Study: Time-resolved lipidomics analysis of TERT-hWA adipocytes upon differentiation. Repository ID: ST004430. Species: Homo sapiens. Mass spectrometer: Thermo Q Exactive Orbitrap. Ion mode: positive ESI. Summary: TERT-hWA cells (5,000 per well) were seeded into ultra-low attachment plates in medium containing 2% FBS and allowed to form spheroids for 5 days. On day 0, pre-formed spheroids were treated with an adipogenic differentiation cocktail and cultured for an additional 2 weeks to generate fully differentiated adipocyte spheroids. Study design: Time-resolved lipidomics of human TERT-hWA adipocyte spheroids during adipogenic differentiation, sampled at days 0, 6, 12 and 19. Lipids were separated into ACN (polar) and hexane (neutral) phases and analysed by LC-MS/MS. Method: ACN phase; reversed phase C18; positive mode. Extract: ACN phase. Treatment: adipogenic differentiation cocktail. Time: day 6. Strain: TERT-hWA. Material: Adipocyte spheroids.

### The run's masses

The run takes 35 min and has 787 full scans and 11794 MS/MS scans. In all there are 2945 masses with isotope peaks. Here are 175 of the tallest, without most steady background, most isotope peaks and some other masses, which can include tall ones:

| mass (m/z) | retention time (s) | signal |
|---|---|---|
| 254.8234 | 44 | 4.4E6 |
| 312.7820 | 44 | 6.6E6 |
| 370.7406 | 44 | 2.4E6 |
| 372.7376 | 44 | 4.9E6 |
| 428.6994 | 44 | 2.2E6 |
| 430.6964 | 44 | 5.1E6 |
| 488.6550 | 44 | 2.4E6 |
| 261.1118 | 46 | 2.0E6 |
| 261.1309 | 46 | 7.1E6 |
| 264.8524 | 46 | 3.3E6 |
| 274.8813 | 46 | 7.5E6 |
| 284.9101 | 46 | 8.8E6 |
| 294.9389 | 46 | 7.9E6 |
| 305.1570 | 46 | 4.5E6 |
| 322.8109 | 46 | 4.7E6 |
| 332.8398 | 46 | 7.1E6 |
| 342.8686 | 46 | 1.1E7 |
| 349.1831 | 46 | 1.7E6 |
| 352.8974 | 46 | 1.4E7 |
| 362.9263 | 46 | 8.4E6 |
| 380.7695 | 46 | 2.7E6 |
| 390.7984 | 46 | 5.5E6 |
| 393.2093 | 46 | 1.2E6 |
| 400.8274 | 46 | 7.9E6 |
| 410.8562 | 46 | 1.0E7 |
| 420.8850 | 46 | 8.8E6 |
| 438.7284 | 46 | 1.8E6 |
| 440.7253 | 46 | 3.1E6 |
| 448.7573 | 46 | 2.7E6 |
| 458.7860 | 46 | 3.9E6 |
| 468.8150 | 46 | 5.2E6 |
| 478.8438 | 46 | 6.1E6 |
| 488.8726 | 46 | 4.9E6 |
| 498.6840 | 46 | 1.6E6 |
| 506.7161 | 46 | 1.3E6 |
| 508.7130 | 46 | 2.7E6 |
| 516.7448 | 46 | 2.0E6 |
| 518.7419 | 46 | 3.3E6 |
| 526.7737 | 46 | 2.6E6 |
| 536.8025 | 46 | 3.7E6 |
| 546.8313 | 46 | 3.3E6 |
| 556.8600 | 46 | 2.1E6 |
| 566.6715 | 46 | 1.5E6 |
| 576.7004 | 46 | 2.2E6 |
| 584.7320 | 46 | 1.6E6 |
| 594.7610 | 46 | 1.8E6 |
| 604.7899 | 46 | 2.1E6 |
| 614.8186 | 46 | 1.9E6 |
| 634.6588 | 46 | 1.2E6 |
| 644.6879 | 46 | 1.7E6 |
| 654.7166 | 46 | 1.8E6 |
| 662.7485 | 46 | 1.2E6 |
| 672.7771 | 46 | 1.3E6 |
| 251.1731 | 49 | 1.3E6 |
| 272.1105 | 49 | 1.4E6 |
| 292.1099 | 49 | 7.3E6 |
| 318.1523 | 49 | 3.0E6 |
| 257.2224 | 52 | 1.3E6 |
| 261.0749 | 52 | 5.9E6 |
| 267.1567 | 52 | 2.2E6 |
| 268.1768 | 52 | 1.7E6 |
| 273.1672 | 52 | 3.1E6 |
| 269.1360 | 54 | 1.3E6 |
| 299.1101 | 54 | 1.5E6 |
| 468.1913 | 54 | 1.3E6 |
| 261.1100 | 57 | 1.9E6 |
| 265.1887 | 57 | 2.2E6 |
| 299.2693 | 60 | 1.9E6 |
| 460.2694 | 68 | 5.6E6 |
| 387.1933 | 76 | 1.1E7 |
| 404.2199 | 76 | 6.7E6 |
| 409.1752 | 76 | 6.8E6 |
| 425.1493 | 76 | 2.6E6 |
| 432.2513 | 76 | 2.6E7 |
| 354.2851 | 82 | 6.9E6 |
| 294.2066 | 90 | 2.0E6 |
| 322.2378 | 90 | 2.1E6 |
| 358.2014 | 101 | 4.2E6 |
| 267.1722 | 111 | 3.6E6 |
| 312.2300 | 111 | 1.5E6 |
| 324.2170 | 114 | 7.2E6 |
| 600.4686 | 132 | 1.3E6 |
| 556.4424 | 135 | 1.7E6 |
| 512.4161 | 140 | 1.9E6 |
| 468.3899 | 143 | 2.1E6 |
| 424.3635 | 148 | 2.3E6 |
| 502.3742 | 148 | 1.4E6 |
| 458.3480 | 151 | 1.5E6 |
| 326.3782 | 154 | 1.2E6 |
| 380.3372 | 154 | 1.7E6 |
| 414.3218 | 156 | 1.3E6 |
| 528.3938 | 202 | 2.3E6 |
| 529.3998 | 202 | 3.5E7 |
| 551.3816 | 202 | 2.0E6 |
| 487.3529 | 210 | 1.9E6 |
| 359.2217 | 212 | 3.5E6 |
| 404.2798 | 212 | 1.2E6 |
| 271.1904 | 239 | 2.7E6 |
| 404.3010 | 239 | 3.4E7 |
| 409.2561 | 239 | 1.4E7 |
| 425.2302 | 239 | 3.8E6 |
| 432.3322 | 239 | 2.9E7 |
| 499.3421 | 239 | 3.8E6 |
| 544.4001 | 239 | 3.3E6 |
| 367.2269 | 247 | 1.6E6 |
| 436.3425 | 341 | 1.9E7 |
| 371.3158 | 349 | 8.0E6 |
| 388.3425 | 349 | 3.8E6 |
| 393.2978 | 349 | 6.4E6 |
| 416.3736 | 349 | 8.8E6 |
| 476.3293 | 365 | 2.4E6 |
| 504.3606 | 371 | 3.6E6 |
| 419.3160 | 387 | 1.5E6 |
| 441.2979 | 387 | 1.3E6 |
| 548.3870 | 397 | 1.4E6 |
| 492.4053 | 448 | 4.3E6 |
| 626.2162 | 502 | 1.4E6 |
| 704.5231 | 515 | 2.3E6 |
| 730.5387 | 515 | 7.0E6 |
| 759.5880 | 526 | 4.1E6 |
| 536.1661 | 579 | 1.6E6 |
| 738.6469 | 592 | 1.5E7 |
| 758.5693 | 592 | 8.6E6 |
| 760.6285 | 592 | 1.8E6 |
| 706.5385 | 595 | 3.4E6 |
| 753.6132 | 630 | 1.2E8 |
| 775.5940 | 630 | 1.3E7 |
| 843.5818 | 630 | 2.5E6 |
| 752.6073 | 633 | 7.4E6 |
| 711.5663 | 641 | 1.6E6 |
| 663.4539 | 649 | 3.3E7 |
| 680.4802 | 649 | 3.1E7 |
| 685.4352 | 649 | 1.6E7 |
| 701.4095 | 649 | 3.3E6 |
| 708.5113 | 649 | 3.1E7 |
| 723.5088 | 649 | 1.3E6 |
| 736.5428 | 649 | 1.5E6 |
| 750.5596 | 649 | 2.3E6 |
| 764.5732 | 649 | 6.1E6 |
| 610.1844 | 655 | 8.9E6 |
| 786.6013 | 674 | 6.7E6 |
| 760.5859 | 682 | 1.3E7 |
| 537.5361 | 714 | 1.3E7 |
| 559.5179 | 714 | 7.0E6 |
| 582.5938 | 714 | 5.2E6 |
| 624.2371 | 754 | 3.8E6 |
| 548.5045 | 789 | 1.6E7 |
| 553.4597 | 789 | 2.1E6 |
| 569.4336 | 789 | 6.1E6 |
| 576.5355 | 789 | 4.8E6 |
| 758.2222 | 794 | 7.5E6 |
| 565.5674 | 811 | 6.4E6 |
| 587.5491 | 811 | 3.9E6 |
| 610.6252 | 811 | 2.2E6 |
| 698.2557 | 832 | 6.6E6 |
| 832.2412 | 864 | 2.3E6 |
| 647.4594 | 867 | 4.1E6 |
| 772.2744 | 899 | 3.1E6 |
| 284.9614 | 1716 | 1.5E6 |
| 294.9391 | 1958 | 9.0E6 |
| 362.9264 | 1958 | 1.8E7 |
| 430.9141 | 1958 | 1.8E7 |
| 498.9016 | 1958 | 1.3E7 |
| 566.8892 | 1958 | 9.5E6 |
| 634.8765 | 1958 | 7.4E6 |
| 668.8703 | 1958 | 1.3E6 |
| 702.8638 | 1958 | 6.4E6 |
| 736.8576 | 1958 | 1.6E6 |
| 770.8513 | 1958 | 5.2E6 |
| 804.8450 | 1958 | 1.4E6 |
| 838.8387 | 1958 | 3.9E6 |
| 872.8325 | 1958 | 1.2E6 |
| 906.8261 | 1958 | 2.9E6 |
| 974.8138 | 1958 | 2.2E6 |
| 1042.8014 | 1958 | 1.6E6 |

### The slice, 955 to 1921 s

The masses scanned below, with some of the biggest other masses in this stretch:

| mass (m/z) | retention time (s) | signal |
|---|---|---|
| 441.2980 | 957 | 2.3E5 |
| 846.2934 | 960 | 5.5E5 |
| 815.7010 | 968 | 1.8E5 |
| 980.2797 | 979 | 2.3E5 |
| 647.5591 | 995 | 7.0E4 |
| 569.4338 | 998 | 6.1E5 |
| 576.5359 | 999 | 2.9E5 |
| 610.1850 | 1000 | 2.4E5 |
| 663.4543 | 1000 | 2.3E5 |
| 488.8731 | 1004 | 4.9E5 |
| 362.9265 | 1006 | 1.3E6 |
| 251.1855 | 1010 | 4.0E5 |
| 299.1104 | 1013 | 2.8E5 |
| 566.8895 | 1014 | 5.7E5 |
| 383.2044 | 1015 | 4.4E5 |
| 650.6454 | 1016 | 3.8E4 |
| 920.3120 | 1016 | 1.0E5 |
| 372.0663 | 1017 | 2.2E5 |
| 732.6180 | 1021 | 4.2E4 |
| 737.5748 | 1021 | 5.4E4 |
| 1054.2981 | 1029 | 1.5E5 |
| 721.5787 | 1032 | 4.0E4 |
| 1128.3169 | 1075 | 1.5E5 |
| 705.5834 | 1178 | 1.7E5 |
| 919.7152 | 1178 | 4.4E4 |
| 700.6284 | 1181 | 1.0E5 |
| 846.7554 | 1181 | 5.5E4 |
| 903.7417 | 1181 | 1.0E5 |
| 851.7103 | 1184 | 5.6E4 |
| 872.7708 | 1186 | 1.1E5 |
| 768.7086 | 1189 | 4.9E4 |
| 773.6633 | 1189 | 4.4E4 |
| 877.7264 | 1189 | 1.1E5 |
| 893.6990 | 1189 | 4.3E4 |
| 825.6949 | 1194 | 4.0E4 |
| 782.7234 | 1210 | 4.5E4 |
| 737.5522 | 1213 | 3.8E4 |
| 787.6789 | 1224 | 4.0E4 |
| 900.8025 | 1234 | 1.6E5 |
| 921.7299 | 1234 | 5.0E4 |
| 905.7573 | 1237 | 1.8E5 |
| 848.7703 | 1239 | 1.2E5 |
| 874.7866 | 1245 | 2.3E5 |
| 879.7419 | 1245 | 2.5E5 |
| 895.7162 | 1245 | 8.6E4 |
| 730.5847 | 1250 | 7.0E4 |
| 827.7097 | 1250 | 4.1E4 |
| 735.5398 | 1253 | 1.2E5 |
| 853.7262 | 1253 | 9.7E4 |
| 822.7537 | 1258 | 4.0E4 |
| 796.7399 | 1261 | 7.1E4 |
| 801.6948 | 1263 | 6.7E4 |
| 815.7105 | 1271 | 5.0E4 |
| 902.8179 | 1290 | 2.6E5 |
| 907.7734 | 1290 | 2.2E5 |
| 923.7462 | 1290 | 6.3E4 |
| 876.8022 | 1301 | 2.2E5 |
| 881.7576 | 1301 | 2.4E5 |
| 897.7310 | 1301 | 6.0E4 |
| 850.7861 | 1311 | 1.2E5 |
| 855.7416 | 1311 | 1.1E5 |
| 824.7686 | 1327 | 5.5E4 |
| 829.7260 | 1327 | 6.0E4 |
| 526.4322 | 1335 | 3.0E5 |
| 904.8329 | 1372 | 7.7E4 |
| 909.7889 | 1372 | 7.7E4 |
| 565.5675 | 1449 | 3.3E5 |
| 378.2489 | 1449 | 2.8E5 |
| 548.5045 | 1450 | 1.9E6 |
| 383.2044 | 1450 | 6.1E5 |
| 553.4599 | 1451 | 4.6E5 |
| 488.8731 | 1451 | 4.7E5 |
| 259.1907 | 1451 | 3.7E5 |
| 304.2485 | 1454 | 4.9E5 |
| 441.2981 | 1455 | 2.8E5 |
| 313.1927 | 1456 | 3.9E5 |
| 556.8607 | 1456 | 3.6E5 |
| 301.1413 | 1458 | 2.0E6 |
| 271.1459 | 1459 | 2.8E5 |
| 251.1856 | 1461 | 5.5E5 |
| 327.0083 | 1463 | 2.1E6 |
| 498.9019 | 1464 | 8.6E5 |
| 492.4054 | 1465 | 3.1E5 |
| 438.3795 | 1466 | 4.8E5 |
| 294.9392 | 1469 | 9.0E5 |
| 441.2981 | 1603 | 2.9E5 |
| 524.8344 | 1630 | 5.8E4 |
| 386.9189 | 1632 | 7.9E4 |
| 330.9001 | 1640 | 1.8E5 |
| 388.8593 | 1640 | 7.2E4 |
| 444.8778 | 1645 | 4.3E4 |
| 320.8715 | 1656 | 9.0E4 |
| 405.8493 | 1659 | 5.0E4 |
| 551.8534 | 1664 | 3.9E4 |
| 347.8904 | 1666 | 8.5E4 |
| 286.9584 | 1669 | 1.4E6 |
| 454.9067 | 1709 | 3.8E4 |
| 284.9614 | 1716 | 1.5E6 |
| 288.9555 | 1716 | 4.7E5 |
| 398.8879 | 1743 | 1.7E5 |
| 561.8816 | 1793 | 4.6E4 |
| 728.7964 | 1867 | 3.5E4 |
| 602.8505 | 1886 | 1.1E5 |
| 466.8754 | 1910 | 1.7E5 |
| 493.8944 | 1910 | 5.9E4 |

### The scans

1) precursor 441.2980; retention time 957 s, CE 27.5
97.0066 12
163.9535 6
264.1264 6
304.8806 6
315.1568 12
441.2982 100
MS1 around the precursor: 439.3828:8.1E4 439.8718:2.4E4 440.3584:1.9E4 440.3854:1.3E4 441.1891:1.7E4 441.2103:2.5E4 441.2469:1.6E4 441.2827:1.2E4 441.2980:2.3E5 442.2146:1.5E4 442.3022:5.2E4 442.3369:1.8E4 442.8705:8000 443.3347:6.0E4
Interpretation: Best ion formula, uncertain: C26H42NaO4+.

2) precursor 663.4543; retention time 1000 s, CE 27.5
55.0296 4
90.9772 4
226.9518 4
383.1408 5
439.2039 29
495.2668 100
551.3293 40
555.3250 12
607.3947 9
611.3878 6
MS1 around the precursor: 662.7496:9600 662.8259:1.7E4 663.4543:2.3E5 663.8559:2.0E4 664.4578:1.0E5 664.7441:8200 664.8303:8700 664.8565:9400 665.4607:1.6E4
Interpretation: Likely Tris(2,4-di-tert-butylphenyl)phosphate, CC(C)(C)c1ccc(OP(=O)(Oc2ccc(C(C)(C)C)cc2C(C)(C)C)Oc2ccc(C(C)(C)C)cc2C(C)(C)C)c(C(C)(C)C)c1 (C42H63O4P, [M+H]+). Estimated probability 0.77. Likely class: Organic phosphoric acids and derivatives.
Structure candidates for C42H63O4P [M+H]+, most likely first: Tris(2,4-di-tert-butylphenyl)phosphate, CC(C)(C)c1ccc(OP(=O)(Oc2ccc(C(C)(C)C)cc2C(C)(C)C)Oc2ccc(C(C)(C)C)cc2C(C)(C)C)c(C(C)(C)C)c1 77%; tris(3,5-ditert-butylphenyl) phosphate, CC(C)(C)c1cc(OP(=O)(Oc2cc(C(C)(C)C)cc(C(C)(C)C)c2)Oc2cc(C(C)(C)C)cc(C(C)(C)C)c2)cc(C(C)(C)C)c1 4%; other 19%
Fragment ions: 383.1408 C22H24O4P+; 439.2039 C26H32O4P+; 495.2668 C30H40O4P+; 551.3293 C34H48O4P+

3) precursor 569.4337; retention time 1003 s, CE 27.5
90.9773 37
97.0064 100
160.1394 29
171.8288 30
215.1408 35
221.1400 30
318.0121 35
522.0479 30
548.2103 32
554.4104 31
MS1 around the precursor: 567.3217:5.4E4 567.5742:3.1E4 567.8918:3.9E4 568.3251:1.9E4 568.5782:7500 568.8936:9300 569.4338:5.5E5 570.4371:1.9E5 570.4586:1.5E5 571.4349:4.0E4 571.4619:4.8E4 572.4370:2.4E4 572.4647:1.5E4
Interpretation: The ion is C35H62KO3+. Another ion of the same compound would help confirm this. Some main peaks are unassigned, so the spectrum may be mixed.

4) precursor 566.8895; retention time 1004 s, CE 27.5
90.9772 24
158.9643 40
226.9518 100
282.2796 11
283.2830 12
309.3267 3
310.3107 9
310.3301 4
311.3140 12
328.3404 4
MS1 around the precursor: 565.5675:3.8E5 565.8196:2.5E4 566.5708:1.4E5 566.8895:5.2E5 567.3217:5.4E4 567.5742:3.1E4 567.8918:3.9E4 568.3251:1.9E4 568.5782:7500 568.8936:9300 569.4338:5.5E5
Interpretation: Likely salt cluster ion. Estimated probability 0.82.

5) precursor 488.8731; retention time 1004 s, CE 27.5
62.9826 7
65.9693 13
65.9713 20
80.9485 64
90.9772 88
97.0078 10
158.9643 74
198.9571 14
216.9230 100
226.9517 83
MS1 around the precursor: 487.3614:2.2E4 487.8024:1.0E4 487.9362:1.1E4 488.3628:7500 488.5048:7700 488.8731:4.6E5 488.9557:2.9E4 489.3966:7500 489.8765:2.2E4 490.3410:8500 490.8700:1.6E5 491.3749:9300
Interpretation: Likely inorganic or metal-containing ion. Estimated probability 0.80.

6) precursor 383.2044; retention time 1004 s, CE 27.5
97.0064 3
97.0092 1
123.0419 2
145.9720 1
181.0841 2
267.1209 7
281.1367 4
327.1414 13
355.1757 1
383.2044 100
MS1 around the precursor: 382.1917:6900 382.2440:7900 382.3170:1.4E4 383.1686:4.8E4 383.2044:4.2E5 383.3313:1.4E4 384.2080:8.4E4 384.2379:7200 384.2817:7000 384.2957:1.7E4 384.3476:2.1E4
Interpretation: Likely Tributyl citrate, CCCCOC(=O)CC(O)(CC(=O)OCCCC)C(=O)OCCCC (C18H32O7, [M+Na]+). Estimated probability 0.83. Likely class: Carboxylic acids and derivatives.
Structure candidates for C18H32O7 [M+Na]+, most likely first: Tributyl citrate, CCCCOC(=O)CC(O)(CC(=O)OCCCC)C(=O)OCCCC 83%; tris(2-methylpropyl) 2-hydroxypropane-1,2,3-tricarboxylate, CC(C)COC(=O)CC(O)(CC(=O)OCC(C)C)C(=O)OCC(C)C 5%; other 12%
Fragment ions: 123.0419 C5H8NaO2+; 181.0841 C8H14NaO3+; 267.1209 C12H20NaO5+; 281.1367 C13H22NaO5+; 327.1414 C14H24NaO7+; 383.2044 C18H32NaO7+ precursor

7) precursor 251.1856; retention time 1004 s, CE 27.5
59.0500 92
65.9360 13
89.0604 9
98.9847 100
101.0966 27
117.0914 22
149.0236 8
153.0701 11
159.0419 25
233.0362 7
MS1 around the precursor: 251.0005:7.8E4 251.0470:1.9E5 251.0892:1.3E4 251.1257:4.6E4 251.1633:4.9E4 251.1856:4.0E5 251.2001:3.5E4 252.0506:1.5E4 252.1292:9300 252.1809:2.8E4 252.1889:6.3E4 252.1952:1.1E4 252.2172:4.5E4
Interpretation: Ion C12H27O5+, likely [M+H]+ of C12H26O5; structure open. The spectrum may be mixed.

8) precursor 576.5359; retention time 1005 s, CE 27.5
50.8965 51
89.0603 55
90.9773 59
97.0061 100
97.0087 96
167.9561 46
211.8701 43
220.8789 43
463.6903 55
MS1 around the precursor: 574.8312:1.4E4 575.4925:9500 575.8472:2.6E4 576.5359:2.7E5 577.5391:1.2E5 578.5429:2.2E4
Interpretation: Likely inorganic or metal-containing ion. Estimated probability 0.65.

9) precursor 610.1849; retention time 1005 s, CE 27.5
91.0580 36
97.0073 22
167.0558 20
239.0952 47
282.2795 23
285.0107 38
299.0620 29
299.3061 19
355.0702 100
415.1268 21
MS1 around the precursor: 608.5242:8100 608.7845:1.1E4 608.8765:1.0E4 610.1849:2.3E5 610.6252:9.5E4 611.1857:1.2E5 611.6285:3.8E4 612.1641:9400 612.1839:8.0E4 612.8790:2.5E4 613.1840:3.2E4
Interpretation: Likely siloxane background ion. Estimated probability 0.95.

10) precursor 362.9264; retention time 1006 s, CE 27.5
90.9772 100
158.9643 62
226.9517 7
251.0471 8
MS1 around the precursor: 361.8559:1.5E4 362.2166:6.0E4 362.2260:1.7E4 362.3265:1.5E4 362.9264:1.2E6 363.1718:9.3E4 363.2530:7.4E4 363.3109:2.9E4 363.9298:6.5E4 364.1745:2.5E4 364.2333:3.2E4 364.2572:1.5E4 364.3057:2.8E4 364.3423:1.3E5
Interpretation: Likely salt cluster ion. Estimated probability 0.94.

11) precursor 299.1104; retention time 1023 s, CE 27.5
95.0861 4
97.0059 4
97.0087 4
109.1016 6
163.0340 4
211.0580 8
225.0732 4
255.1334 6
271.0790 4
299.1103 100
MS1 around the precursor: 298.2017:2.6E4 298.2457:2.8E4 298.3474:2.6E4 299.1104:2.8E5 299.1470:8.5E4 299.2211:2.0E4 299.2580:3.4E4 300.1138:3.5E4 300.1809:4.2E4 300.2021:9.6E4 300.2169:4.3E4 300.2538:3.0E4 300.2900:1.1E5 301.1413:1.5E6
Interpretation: The ion is C12H20NaO7+. Estimated probability 0.90.
Structure candidates for C12H20O7 [M+Na]+, most likely first: Triethyl citrate, CCOC(=O)CC(O)(CC(=O)OCC)C(=O)OCC 39%; other 61%
Fragment ions: 95.0861 C7H11+; 109.1016 C8H13+; 211.0580 C8H12NaO5+; 225.0732 C9H14NaO5+; 271.0790 C10H16NaO7+; 299.1103 C12H20NaO7+ precursor

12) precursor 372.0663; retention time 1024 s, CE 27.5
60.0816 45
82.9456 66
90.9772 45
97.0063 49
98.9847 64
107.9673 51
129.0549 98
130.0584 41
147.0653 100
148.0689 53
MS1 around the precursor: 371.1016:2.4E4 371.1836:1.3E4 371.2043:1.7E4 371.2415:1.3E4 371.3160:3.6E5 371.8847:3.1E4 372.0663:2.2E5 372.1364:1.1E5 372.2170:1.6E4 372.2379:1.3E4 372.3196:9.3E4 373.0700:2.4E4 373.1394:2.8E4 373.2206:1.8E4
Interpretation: Small ions: 147.0653 C6H11O4+, 129.0549 C6H9O3+. No confident formula. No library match. The spectrum may be mixed.

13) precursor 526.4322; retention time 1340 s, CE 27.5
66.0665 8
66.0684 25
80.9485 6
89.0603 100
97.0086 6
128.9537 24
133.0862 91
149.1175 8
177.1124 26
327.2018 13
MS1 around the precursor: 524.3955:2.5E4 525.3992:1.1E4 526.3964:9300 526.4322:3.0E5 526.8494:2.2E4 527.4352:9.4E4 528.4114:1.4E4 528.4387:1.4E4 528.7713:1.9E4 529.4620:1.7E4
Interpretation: Ion C27H60NO8+, likely [M+NH4]+ of C27H56O8; structure open. Estimated probability 0.90. Likely class: Organooxygen compounds.
Structure candidates for C27H56O8 [M+NH4]+, most likely first: CCCCCCCCCCCCCOCCOCCOCCOCCOCCOCCOCCO 27%; CC(C)CCCCCCCCCCOCCOCCOCCOCCOCCOCCOCCO 7%; CCCCCCCCCCCC(C)OCCOCCOCCOCCOCCOCCOCCO (in silico) 4%; other 62%
Fragment ions: 149.1175 C7H17O3+; 327.2018 C14H31O8+

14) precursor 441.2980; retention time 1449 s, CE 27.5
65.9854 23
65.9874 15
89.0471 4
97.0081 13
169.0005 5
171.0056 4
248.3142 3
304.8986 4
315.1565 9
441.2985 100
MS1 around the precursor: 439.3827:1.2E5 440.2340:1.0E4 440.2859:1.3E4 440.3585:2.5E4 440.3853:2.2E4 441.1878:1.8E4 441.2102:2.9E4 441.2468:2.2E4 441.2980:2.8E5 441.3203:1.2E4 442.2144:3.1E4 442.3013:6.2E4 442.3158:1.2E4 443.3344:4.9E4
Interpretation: Best ion formula, uncertain: C26H42NaO4+. A better scan would help confirm this.

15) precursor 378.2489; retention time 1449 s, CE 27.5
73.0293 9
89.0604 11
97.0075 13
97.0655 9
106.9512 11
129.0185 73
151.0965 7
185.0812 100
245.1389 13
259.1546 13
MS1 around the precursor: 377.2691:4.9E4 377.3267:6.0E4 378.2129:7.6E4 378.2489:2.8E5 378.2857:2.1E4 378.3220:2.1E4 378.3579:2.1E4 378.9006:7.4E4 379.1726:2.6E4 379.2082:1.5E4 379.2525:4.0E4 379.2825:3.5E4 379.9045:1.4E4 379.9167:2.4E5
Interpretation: Likely Tributyl citrate, CCCCOC(=O)CC(O)(CC(=O)OCCCC)C(=O)OCCCC (C18H32O7, [M+NH4]+). Estimated probability 0.79. Likely class: Carboxylic acids and derivatives.
Structure candidates for C18H32O7 [M+NH4]+, most likely first: Tributyl citrate, CCCCOC(=O)CC(O)(CC(=O)OCCCC)C(=O)OCCCC 79%; tris(2-methylpropyl) 2-hydroxypropane-1,2,3-tricarboxylate, CC(C)COC(=O)CC(O)(CC(=O)OCC(C)C)C(=O)OCC(C)C 5%; other 16%
Fragment ions: 73.0293 C3H5O2+; 89.0604 C4H9O2+; 97.0655 C6H9O+; 129.0185 C5H5O4+; 151.0965 C6H15O4+; 185.0812 C9H13O4+; 245.1389 C12H21O5+; 259.1546 C13H23O5+

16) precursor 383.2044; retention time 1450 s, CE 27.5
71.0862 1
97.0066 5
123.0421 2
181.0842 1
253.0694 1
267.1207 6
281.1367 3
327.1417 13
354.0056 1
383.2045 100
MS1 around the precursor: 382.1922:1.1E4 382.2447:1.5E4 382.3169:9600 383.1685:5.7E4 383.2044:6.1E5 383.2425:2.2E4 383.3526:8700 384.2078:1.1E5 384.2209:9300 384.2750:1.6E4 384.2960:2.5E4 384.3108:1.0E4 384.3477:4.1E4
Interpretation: Tentatively Tributyl citrate, CCCCOC(=O)CC(O)(CC(=O)OCCCC)C(=O)OCCCC (C18H32O7, [M+Na]+). Estimated probability 0.56. Likely class: Carboxylic acids and derivatives.
Structure candidates for C18H32O7 [M+Na]+, most likely first: Tributyl citrate, CCCCOC(=O)CC(O)(CC(=O)OCCCC)C(=O)OCCCC 56%; tris(2-methylpropyl) 2-hydroxypropane-1,2,3-tricarboxylate, CC(C)COC(=O)CC(O)(CC(=O)OCC(C)C)C(=O)OCC(C)C 7%; other 37%
Fragment ions: 71.0862 C5H11+; 123.0421 C5H8NaO2+; 181.0842 C8H14NaO3+; 253.0694 C10H14NaO6+; 267.1207 C12H20NaO5+; 281.1367 C13H22NaO5+; 327.1417 C14H24NaO7+; 383.2045 C18H32NaO7+ precursor

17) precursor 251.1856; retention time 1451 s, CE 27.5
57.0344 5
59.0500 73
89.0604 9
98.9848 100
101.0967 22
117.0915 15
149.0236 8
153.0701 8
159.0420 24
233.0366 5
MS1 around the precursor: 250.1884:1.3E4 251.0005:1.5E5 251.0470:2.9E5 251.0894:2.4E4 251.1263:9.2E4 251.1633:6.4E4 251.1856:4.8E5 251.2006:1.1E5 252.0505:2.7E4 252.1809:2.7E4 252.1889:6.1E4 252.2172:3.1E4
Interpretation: Ion C12H27O5+, likely [M+H]+ of C12H26O5; structure open. The spectrum may be mixed.

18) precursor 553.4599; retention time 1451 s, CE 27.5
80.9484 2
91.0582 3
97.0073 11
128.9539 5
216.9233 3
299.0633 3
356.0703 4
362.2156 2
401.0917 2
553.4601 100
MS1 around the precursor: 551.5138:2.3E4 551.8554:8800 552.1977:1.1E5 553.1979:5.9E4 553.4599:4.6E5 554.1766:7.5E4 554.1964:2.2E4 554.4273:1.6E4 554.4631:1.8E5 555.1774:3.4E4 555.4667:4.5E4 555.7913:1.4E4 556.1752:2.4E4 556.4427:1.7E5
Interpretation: The ion is C35H62NaO3+. Another ion of the same compound would help confirm this.

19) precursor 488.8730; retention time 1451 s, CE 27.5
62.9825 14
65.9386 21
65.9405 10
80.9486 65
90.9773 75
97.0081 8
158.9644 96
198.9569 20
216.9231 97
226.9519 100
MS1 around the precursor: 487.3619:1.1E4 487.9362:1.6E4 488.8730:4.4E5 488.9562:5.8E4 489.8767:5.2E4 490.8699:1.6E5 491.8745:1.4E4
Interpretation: Likely inorganic or metal-containing ion. Estimated probability 0.80.

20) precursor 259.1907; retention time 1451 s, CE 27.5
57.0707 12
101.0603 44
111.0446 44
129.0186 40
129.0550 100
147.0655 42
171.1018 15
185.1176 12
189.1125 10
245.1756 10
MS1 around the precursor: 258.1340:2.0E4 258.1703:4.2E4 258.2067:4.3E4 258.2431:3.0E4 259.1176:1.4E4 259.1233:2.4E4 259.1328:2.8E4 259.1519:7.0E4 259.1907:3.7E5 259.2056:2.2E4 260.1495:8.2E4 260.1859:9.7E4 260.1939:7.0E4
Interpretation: Ion C14H27O4+, likely [M+H]+ of C14H26O4; structure open. Estimated probability 1.00. Likely class: Fatty Acyls.
Fragment ions: 57.0707 C4H9+; 101.0603 C5H9O2+; 111.0446 C6H7O2+; 129.0550 C6H9O3+; 147.0655 C6H11O4+; 171.1018 C9H15O3+; 185.1176 C10H17O3+; 189.1125 C9H17O4+; 245.1756 C13H25O4+

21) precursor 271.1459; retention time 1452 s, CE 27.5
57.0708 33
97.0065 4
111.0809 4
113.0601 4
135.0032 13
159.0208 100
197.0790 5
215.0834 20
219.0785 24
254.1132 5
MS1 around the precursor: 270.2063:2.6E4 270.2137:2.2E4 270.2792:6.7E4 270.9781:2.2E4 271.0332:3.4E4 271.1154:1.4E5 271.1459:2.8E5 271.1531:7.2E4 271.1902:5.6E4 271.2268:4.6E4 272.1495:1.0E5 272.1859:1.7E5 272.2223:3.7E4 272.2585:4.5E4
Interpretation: Ion C14H24O3P+, likely [M+H]+ of C14H23O3P; structure open. Estimated probability 0.81. Likely class: Benzene and substituted derivatives. A better scan would help confirm this. The spectrum may be mixed.
Structure candidates for C14H23O3P [M+H]+, most likely first: (2,4-ditert-butylphenyl) dihydrogen phosphite, CC(C)(C)c1ccc(OP(O)O)c(C(C)(C)C)c1 29%; other 71%
Fragment ions: 57.0708 C4H9+; 159.0208 C6H8O3P+; 215.0834 C10H16O3P+

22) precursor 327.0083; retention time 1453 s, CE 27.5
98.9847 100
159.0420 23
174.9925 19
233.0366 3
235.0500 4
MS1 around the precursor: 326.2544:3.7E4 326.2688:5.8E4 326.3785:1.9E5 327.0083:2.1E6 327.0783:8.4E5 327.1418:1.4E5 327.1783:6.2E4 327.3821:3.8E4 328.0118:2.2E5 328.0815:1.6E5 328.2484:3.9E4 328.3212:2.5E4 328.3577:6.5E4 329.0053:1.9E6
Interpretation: Best ion formula, uncertain: C9H19Cl3O4P+.

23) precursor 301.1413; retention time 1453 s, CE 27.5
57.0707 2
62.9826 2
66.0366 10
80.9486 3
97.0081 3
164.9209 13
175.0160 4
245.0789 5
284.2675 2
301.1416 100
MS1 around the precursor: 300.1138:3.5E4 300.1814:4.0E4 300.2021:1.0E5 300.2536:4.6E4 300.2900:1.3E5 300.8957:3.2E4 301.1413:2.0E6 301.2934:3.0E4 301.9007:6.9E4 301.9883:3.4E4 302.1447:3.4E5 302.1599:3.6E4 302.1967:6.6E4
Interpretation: Best ion formula, uncertain: C16H22NaO4+.

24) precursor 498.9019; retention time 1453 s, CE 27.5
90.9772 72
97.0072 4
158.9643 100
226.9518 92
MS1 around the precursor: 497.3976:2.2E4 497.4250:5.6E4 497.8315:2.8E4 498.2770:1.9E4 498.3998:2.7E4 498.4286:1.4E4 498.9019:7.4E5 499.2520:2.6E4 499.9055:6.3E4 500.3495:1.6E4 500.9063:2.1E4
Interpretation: Likely salt cluster ion. Estimated probability 0.96.

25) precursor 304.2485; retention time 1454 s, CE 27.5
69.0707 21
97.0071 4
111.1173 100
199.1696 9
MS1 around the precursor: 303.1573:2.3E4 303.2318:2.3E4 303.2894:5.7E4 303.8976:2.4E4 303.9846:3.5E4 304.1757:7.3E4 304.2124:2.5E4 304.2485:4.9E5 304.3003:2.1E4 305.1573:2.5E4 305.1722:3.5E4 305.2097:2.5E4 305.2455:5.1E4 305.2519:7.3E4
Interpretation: Likely 2,2,4-Trimethyl-1,3-pentadienol diisobutyrate, CC(C)C(=O)OCC(C)(C)C(OC(=O)C(C)C)C(C)C (C16H30O4, [M+NH4]+). Estimated probability 0.88. Likely class: Carboxylic acids and derivatives.
Structure candidates for C16H30O4 [M+NH4]+, most likely first: 2,2,4-Trimethyl-1,3-pentadienol diisobutyrate, CC(C)C(=O)OCC(C)(C)C(OC(=O)C(C)C)C(C)C 88%; (3-butanoyloxy-2,2,4-trimethylpentyl) butanoate, CCCC(=O)OCC(C)(C)C(OC(=O)CCC)C(C)C 4%; other 8%
Fragment ions: 69.0707 C5H9+; 111.1173 C8H15+; 199.1696 C12H23O2+

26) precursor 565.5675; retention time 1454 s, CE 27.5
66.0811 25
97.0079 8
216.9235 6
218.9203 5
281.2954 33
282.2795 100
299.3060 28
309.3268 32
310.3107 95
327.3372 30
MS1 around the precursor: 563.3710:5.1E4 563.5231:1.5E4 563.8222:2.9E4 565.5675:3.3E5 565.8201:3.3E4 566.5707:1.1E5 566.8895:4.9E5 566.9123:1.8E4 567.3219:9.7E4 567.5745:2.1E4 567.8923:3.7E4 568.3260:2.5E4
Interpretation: [M+H]+ of C36H72N2O2; probably N-[2-(hexadecanoylamino)ethyl]octadecanamide, CCCCCCCCCCCCCCCCCC(=O)NCCNC(=O)CCCCCCCCCCCCCCC or a near isomer. Estimated probability 0.72.
Fragment ions: 281.2954 C18H37N2+; 282.2795 C18H36NO+; 299.3060 C18H39N2O+; 309.3268 C20H41N2+; 310.3107 C20H40NO+; 327.3372 C20H43N2O+

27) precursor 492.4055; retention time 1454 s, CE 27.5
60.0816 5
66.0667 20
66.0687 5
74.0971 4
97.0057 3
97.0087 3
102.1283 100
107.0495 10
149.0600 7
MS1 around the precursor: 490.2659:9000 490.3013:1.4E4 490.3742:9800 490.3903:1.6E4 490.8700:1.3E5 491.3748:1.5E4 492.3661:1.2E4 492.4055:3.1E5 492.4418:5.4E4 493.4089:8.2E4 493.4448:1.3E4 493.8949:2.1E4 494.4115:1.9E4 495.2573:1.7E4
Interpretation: Best ion formula, uncertain: C30H54NO4+. Estimated probability 0.88.
Fragment ions: 107.0495 C7H7O+; 149.0600 C9H9O2+

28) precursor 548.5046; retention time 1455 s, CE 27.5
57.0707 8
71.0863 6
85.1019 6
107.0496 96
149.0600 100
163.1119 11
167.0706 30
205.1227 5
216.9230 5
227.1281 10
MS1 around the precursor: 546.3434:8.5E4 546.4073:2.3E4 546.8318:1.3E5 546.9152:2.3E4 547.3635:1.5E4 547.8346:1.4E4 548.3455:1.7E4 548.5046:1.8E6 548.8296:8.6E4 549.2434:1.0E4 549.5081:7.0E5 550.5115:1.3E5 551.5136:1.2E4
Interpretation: [M+NH4]+ of C35H62O3; probably Irganox 1076, CCCCCCCCCCCCCCCCCCOC(=O)CCc1cc(C(C)(C)C)c(O)c(C(C)(C)C)c1 or a near isomer. Estimated probability 0.83. Likely class: Fatty Acyls.
Fragment ions: 57.0707 C4H9+; 71.0863 C5H11+; 85.1019 C6H13+; 107.0496 C7H7O+; 149.0600 C9H9O2+; 163.1119 C11H15O+; 167.0706 C9H11O3+; 205.1227 C13H17O2+

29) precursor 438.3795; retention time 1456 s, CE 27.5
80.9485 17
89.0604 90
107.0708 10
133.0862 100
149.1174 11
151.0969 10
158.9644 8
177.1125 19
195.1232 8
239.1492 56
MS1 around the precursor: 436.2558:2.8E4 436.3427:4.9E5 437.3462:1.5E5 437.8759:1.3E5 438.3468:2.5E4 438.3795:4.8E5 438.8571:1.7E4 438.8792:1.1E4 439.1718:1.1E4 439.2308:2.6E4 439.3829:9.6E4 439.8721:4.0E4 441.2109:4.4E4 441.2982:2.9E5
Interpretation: Ion C23H52NO6+, likely [M+NH4]+ of C23H48O6; structure open. Estimated probability 0.87. Likely class: Organooxygen compounds.
Structure candidates for C23H48O6 [M+NH4]+, most likely first: 2-[2-[2-[2-(2-tridecoxyethoxy)ethoxy]ethoxy]ethoxy]ethanol, CCCCCCCCCCCCCOCCOCCOCCOCCOCCO 13%; CCCCCCCCCCCC(C)OCCOCCOCCOCCOCCO (in silico) 8%; CCCCCCCC(CCCCC)OCCOCCOCCOCCOCCO 3%; other 76%
Fragment ions: 107.0708 C4H11O3+; 149.1174 C7H17O3+; 151.0969 C6H15O4+; 195.1232 C8H19O5+; 239.1492 C10H23O6+

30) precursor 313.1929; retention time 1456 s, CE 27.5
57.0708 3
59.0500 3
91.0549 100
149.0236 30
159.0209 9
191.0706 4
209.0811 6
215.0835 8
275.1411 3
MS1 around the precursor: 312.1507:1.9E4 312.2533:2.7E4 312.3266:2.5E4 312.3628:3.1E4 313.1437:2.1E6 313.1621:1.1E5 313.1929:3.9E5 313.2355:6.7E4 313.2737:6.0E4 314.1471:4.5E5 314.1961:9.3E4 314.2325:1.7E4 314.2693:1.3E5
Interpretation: Small ions: 91.0549 C7H7+. Commonly read as 91.0549 (benzyl or tropylium), though other structures fit. Formula candidates: C17H30O3P+ 0.34. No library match. The spectrum may be mixed.

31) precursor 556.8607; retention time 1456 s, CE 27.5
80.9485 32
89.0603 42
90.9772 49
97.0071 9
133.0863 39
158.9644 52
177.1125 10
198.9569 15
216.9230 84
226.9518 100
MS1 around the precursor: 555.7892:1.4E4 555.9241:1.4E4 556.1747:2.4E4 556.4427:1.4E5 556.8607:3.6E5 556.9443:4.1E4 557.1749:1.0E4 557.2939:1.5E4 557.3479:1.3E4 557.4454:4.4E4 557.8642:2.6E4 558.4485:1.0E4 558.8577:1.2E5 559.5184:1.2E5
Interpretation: Likely inorganic or metal-containing ion. Estimated probability 0.80.

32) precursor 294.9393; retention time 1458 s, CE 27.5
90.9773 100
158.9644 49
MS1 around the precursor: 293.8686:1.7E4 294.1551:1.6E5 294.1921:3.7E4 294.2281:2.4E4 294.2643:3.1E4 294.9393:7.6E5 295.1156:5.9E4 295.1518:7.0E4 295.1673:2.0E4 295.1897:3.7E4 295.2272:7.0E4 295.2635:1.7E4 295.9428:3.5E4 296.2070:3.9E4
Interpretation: Likely salt cluster ion. Estimated probability 0.80.

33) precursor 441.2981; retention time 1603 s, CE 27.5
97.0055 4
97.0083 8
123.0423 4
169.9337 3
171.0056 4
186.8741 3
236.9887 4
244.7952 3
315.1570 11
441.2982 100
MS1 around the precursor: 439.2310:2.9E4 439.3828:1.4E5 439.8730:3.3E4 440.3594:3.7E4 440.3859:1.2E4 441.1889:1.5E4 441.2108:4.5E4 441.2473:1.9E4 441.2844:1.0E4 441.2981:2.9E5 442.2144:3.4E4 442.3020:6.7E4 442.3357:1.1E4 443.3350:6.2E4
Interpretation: Ion C26H42NaO4+, likely [M+Na]+ of C26H42O4; structure open. Another ion of the same compound would help confirm this. Estimated probability 0.91.
Fragment ions: 123.0423 C5H8NaO2+; 315.1570 C17H24NaO4+; 441.2982 C26H42NaO4+ precursor

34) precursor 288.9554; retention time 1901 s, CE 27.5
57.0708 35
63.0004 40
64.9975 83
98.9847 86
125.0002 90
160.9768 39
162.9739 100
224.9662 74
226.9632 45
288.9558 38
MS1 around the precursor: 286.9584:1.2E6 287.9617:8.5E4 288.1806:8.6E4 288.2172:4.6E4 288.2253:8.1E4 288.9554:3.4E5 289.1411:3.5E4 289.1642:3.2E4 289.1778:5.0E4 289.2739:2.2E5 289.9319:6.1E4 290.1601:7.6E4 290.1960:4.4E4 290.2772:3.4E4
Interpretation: No confident formula. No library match. The spectrum may be mixed.

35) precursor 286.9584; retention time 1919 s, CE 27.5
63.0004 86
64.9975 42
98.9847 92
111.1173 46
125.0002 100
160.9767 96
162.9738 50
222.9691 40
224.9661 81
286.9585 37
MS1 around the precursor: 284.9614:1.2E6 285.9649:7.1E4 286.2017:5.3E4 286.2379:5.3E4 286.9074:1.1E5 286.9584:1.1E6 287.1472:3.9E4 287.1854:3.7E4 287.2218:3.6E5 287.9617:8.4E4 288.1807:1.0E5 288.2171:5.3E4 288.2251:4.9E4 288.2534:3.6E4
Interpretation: C6H12Cl3O4P, seen as [M+H]+; assigned to Tris(2-chloroethyl) phosphate, O=P(OCCCl)(OCCCl)OCCCl. The selected precursor is its M+2 isotope peak. Estimated probability 0.92.

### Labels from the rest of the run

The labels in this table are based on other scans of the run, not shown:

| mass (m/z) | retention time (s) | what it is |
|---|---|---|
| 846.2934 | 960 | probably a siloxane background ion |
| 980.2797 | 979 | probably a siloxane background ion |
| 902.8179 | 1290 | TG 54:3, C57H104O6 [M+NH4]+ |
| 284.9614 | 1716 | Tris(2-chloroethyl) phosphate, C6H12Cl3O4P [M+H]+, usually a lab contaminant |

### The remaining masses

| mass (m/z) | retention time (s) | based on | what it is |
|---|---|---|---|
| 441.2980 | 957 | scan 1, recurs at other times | tentatively C26H42NaO4+ (perhaps background, or a peak's tail) |
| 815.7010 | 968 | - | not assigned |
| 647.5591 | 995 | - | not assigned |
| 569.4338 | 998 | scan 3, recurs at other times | probably C35H62KO3+ (the spectrum may be mixed) (perhaps background, or a peak's tail) |
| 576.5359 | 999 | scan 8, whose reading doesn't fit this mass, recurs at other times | not assigned (perhaps background, or a peak's tail) |
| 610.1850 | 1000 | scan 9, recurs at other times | probably a siloxane background ion (perhaps background, or a peak's tail) |
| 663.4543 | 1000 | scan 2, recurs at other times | likely Tris(2,4-di-tert-butylphenyl)phosphate, C42H63O4P [M+H]+, usually a lab contaminant (perhaps background, or a peak's tail) |
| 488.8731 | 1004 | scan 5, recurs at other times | probably an inorganic or metal-containing ion (perhaps background, or a peak's tail) |
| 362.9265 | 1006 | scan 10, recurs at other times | probably a salt cluster ion (perhaps background, or a peak's tail) |
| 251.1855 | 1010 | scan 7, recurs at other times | probably C12H26O5 [M+H]+ (the spectrum may be mixed) (perhaps background, or a peak's tail) |
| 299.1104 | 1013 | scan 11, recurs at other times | C12H20NaO7+ (perhaps background, or a peak's tail) |
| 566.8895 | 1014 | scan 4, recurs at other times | probably a salt cluster ion (perhaps background, or a peak's tail) |
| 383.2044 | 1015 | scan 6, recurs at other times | likely Tributyl citrate, C18H32O7 [M+Na]+, usually a lab contaminant (perhaps background, or a peak's tail) |
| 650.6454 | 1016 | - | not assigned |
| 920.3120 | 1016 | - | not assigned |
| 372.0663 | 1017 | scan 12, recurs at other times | not assigned (perhaps background, or a peak's tail) |
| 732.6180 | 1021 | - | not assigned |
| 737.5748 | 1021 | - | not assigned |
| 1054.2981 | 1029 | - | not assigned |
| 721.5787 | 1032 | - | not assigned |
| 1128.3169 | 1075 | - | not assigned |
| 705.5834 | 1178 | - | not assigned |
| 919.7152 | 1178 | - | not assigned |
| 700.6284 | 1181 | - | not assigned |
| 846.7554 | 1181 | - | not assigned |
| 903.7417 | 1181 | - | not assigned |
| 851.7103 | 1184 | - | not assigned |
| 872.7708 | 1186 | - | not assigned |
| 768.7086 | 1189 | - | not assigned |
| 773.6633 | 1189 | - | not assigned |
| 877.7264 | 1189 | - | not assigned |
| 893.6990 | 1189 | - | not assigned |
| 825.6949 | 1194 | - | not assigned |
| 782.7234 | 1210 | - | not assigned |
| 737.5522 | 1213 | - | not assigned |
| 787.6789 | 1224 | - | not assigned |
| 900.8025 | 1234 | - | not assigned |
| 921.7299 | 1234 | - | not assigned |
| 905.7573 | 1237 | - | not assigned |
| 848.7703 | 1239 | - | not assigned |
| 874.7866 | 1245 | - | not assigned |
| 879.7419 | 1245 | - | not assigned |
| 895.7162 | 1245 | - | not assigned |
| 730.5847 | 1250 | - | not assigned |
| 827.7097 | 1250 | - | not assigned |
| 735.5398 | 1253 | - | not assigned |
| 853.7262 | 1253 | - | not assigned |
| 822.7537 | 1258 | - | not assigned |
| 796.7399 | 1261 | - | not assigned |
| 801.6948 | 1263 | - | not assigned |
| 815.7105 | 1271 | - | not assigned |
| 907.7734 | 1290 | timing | probably [M+Na]+ of the molecule that gives 902.8179 (TG 54:3) |
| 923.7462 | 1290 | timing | probably [M+K]+ of the molecule that gives 902.8179 (TG 54:3) |
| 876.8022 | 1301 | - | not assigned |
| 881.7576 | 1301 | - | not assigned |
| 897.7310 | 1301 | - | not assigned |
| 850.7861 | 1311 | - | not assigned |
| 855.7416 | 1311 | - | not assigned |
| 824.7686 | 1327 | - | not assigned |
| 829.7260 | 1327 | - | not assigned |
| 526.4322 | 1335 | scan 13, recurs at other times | probably C27H56O8 [M+NH4]+ (perhaps background, or a peak's tail) |
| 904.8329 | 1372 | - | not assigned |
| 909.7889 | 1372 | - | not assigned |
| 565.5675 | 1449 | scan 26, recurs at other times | likely N-[2-(hexadecanoylamino)ethyl]octadecanamide or an isomer, C36H72N2O2 [M+H]+, usually a lab contaminant (perhaps background, or a peak's tail) |
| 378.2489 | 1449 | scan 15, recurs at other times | likely Tributyl citrate, C18H32O7 [M+NH4]+, usually a lab contaminant (perhaps background, or a peak's tail) |
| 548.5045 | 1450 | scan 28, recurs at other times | likely Irganox 1076 or an isomer, C35H62O3 [M+NH4]+, usually a lab contaminant (perhaps background, or a peak's tail) |
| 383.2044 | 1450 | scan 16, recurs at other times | tentatively Tributyl citrate, C18H32O7 [M+Na]+, usually a lab contaminant (perhaps background, or a peak's tail) |
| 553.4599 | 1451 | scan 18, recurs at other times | probably C35H62NaO3+ (perhaps background, or a peak's tail) |
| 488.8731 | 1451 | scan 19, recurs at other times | probably an inorganic or metal-containing ion (perhaps background, or a peak's tail) |
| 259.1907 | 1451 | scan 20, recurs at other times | probably C14H26O4 [M+H]+ (perhaps background, or a peak's tail) |
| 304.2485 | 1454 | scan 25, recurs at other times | likely 2,2,4-Trimethyl-1,3-pentadienol diisobutyrate, C16H30O4 [M+NH4]+, usually a lab contaminant (perhaps background, or a peak's tail) |
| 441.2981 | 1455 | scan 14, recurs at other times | tentatively C26H42NaO4+ (perhaps background, or a peak's tail) |
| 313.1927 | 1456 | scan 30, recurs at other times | not assigned (perhaps background, or a peak's tail) |
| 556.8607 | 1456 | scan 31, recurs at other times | probably an inorganic or metal-containing ion (perhaps background, or a peak's tail) |
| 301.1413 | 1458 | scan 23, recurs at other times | tentatively C16H22NaO4+ (perhaps background, or a peak's tail) |
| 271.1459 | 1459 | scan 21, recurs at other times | probably C14H23O3P [M+H]+ (the spectrum may be mixed) (perhaps background, or a peak's tail) |
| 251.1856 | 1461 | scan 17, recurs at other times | probably C12H26O5 [M+H]+ (the spectrum may be mixed) (perhaps background, or a peak's tail) |
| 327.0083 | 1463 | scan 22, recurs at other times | tentatively C9H19Cl3O4P+ (perhaps background, or a peak's tail) |
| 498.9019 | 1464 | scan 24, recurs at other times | probably a salt cluster ion (perhaps background, or a peak's tail) |
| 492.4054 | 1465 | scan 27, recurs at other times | tentatively C30H54NO4+ (perhaps background, or a peak's tail) |
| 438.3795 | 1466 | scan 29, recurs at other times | probably C23H48O6 [M+NH4]+ (perhaps background, or a peak's tail) |
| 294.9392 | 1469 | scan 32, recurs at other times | probably a salt cluster ion (perhaps background, or a peak's tail) |
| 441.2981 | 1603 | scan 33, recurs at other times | probably C26H42O4 [M+Na]+ (perhaps background, or a peak's tail) |
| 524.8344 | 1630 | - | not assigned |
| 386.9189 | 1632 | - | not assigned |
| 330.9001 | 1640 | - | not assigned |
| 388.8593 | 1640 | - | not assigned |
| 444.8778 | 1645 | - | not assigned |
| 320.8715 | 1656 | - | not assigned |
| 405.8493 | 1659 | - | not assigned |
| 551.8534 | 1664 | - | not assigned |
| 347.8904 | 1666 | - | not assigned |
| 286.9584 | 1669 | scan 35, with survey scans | probably an isotope peak of 284.9614 |
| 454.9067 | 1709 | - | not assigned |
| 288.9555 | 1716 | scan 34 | not assigned |
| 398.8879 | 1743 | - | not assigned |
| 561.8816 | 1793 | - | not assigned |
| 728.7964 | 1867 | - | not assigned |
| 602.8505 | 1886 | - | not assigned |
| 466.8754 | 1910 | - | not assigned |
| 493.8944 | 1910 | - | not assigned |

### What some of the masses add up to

- At 1290 s, 3 masses probably come from one molecule, TG 54:3 (C57H104O6): 902.8179 [M+NH4]+, 907.7734 [M+Na]+ and 923.7462 [M+K]+.